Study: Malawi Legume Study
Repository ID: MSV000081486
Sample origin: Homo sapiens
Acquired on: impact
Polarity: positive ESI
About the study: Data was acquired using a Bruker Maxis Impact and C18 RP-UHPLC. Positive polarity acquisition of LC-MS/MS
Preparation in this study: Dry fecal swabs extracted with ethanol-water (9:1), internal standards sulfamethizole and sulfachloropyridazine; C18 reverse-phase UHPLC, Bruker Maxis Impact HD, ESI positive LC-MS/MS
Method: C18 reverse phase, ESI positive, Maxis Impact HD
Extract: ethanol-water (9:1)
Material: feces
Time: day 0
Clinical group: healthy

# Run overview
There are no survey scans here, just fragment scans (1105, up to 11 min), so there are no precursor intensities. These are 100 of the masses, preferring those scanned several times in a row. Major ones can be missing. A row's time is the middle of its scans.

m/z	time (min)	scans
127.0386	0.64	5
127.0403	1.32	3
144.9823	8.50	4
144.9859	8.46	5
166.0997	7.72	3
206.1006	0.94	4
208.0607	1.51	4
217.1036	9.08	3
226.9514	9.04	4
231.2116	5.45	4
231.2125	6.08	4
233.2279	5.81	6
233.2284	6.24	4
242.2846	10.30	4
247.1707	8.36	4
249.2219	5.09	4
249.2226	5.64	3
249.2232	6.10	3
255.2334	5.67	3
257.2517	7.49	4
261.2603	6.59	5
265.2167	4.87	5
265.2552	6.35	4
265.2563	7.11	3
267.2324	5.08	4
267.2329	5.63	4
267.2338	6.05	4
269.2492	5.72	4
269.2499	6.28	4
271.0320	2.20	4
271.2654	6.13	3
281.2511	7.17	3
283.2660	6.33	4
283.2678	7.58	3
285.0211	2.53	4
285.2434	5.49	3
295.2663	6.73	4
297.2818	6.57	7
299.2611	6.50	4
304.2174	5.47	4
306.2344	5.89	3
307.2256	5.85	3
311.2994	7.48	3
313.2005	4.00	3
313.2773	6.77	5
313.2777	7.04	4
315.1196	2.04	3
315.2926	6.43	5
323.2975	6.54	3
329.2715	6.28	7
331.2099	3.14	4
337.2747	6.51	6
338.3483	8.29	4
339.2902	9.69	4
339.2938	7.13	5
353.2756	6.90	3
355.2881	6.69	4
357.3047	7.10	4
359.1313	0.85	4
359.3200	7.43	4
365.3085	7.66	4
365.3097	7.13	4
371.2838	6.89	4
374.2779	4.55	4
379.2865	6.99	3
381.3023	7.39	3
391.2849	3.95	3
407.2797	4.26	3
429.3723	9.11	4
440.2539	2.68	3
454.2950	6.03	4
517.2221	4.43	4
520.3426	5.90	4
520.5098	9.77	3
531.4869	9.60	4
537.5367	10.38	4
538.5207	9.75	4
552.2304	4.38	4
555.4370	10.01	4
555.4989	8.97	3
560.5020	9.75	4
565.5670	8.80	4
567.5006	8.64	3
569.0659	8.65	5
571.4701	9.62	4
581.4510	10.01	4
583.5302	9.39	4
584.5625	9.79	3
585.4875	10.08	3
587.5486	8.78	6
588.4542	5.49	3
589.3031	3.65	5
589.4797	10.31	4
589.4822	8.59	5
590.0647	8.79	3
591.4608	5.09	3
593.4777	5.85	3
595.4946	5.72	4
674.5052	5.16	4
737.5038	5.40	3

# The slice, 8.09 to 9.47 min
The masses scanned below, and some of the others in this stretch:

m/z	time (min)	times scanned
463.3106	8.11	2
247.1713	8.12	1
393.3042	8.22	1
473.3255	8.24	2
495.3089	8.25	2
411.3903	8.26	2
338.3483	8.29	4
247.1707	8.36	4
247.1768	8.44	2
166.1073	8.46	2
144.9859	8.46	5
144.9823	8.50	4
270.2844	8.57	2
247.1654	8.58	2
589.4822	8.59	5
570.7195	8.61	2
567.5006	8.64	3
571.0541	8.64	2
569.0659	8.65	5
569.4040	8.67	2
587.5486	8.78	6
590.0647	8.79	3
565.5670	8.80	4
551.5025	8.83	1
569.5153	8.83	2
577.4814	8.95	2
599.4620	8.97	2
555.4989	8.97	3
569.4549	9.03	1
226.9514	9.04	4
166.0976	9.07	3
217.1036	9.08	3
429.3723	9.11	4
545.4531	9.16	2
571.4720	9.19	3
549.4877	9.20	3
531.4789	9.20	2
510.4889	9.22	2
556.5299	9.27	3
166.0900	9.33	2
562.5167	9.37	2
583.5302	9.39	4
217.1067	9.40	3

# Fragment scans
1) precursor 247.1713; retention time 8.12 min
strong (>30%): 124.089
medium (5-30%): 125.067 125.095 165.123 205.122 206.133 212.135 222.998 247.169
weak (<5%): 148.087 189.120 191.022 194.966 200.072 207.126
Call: Tentative composition C16H23O2+. A better scan would help confirm this.
Annotated peaks:
- m/z 247.169 C16H23O2+ (precursor)
- m/z 205.122 C13H17O2+ (loss of C3H6)

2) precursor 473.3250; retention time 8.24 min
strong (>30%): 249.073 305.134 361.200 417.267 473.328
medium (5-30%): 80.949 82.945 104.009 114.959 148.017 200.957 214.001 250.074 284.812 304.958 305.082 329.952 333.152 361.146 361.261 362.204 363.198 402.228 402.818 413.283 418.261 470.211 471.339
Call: Tentative composition C29H45O5+. A better scan would help confirm this.

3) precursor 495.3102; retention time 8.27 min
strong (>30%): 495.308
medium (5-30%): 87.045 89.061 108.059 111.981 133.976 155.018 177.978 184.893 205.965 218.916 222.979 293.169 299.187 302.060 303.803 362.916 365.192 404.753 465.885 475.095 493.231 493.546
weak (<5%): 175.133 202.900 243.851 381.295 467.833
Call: Tentative composition C29H44NaO5+. Another ion of the same compound would help confirm this.

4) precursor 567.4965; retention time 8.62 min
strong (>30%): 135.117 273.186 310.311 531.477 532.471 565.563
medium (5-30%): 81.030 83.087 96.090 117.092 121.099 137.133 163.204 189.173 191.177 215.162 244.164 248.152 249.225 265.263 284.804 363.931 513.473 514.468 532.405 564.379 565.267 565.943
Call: Tentative composition C35H67O5+. Much of the strong signal is not assigned to this ion.

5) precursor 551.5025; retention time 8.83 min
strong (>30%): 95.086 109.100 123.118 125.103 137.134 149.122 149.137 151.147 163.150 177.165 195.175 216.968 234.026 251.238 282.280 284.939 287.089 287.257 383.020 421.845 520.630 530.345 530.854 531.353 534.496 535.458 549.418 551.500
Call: Tentative composition C35H67O4+.

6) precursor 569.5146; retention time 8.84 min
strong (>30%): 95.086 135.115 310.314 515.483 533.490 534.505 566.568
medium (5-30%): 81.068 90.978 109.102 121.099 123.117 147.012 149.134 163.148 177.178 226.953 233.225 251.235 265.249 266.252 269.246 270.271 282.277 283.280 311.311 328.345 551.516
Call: Tentative composition C35H69O5+.
Annotated peaks:
- m/z 533.490 C35H65O3+ (loss of 2 H2O)
- m/z 515.483 C35H63O2+ (loss of 3 H2O)
- m/z 269.246 C17H33O2+
- m/z 163.148 C12H19+
- m/z 149.134 C11H17+
- m/z 123.117 C9H15+
- m/z 109.102 C8H13+
- m/z 95.086 C7H11+

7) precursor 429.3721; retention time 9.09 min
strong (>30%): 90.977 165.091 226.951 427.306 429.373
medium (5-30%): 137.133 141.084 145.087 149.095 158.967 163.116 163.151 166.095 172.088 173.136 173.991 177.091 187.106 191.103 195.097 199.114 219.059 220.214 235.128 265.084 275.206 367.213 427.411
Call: The ion is C29H49O2+. A better scan would help confirm this.

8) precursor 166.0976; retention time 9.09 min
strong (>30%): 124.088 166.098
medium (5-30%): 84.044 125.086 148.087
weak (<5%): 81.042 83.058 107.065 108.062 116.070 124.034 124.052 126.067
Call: Ion C8H12N3O+, likely [M+H]+ of C8H11N3O; structure open.
Annotated peaks:
- m/z 166.098 C8H12N3O+ (precursor)
- m/z 148.087 C8H10N3+ (loss of H2O)
- m/z 124.088 C6H10N3+ (loss of C2H2O)
- m/z 124.052 C5H6N3O+ (loss of C3H6)
- m/z 84.044 C4H6NO+ (loss of C4H6N2)
Possible structures for C8H11N3O [M+H]+ (probability):
- N-(2,5-dimethylpyrimidin-4-yl)acetamide, CC(=O)Nc1nc(C)ncc1C (in silico) (9%)
- CC(=O)Nc1cnc(C)nc1C (in silico) (4%)
- CC(=O)Nc1nc(C)cnc1C (in silico) (4%)
- none of these (83%)

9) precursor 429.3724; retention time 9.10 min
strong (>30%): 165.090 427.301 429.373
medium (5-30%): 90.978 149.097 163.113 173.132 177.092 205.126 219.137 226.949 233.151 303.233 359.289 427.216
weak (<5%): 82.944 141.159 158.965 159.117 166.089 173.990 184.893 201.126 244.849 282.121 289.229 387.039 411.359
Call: Tentative composition C29H49O2+.

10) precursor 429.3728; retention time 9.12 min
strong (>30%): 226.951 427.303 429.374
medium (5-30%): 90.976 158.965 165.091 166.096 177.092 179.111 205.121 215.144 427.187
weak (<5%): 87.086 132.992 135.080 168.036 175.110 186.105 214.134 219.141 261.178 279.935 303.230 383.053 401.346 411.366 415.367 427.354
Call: The ion is C29H49O2+. A better scan would help confirm this.

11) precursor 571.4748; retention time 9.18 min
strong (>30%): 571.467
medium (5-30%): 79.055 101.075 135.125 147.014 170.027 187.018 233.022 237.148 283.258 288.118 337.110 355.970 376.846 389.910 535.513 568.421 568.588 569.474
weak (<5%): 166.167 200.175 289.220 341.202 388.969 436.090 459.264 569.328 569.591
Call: Tentative composition C35H64NaO4+. Another ion of the same compound would help confirm this.

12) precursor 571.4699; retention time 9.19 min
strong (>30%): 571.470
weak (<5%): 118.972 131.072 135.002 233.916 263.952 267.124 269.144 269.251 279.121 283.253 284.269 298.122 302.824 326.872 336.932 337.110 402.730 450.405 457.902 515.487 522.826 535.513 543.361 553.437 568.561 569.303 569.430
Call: Tentative composition C35H64NaO4+. Another ion of the same compound would help confirm this.

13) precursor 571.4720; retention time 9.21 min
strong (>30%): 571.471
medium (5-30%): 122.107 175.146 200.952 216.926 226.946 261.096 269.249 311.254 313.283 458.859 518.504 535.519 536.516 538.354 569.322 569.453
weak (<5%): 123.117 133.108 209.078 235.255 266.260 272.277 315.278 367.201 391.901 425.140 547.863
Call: Tentative composition C35H64NaO4+. Another ion of the same compound would help confirm this.

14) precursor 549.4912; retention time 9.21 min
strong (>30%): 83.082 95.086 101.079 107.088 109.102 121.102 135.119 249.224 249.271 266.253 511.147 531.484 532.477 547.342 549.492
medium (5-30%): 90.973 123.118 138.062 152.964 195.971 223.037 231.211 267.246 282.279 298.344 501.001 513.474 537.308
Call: Tentative composition C35H65O4+. Another ion of the same compound would help confirm this. Much of the strong signal is not assigned to this ion.

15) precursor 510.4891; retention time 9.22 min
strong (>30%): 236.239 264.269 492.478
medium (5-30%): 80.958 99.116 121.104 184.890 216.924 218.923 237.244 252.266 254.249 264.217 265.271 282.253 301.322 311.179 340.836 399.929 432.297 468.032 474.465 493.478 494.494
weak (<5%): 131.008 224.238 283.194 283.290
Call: A weak lead: Cer 32:1;O2, C32H63NO3, [M+H]+.
Annotated peaks:
- m/z 492.478 C32H62NO2+ (loss of H2O)
- m/z 474.465 C32H60NO+ (loss of 2 H2O)
- m/z 264.269 C18H34N+
- m/z 254.249 C16H32NO+
- m/z 236.239 C16H30N+
- m/z 224.238 C15H30N+

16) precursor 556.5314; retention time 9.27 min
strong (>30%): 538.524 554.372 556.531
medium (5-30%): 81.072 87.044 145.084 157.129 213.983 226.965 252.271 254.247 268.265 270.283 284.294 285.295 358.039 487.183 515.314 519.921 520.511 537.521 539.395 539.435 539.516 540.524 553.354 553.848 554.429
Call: A weak lead: Cer 34:0;O3, C34H69NO4, [M+H]+.

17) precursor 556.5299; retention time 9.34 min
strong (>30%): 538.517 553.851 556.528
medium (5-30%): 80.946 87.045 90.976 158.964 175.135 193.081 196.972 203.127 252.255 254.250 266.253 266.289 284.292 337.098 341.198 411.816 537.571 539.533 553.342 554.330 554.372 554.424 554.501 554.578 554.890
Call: Tentative composition C34H70NO4+.

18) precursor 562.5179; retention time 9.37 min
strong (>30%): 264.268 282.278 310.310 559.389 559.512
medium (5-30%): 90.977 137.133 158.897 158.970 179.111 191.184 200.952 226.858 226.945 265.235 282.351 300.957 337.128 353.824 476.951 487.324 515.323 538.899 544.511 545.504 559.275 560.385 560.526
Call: The ion is C36H68NO3+. A better scan would help confirm this. Much of the strong signal is not assigned to this ion.

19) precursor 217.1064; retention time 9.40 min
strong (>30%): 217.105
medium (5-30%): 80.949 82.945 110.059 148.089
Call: Reads as inorganic or metal-containing ion. A better scan would help confirm this.

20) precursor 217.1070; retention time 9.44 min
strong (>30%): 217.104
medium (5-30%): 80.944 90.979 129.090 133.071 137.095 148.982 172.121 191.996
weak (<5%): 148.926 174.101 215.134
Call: Reads as inorganic or metal-containing ion. A better scan would help confirm this.

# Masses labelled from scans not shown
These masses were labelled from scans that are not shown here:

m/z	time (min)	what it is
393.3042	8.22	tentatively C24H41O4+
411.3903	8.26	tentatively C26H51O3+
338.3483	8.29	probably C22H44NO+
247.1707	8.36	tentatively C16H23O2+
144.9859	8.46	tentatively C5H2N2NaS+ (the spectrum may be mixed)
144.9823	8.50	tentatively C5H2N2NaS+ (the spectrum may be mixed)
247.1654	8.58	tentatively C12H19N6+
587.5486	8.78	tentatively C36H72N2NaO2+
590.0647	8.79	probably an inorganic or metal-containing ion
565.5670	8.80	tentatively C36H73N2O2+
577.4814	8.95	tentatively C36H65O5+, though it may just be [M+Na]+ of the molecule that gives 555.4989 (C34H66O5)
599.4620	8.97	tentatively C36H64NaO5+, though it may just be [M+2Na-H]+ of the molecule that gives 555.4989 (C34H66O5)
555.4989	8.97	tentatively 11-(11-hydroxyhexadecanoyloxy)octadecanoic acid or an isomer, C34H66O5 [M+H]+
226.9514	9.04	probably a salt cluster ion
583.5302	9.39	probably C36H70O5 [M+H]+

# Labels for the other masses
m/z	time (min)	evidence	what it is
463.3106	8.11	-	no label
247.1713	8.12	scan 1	tentatively C16H23O2+
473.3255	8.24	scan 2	tentatively C29H45O5+
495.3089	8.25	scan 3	tentatively C29H44NaO5+
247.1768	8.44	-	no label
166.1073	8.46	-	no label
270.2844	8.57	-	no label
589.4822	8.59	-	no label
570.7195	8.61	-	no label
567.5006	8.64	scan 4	tentatively C35H67O5+ (the spectrum may be mixed)
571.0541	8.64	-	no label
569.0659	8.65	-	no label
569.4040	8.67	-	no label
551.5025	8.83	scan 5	tentatively C35H67O4+
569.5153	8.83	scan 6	tentatively C35H69O5+
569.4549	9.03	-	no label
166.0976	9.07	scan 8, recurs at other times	probably C8H11N3O [M+H]+ (perhaps background, or a peak's tail)
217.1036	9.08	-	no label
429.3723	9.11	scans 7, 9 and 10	probably C29H49O2+
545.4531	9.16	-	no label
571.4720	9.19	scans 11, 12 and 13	tentatively C35H64NaO4+
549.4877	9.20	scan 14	tentatively C35H65O4+ (the spectrum may be mixed)
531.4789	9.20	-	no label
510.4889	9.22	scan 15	tentatively Cer 32:1;O2, C32H63NO3 [M+H]+
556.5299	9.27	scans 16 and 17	tentatively Cer 34:0;O3, C34H69NO4 [M+H]+
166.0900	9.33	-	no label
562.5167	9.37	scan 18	probably C36H68NO3+ (the spectrum may be mixed)
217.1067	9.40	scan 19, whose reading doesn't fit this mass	no label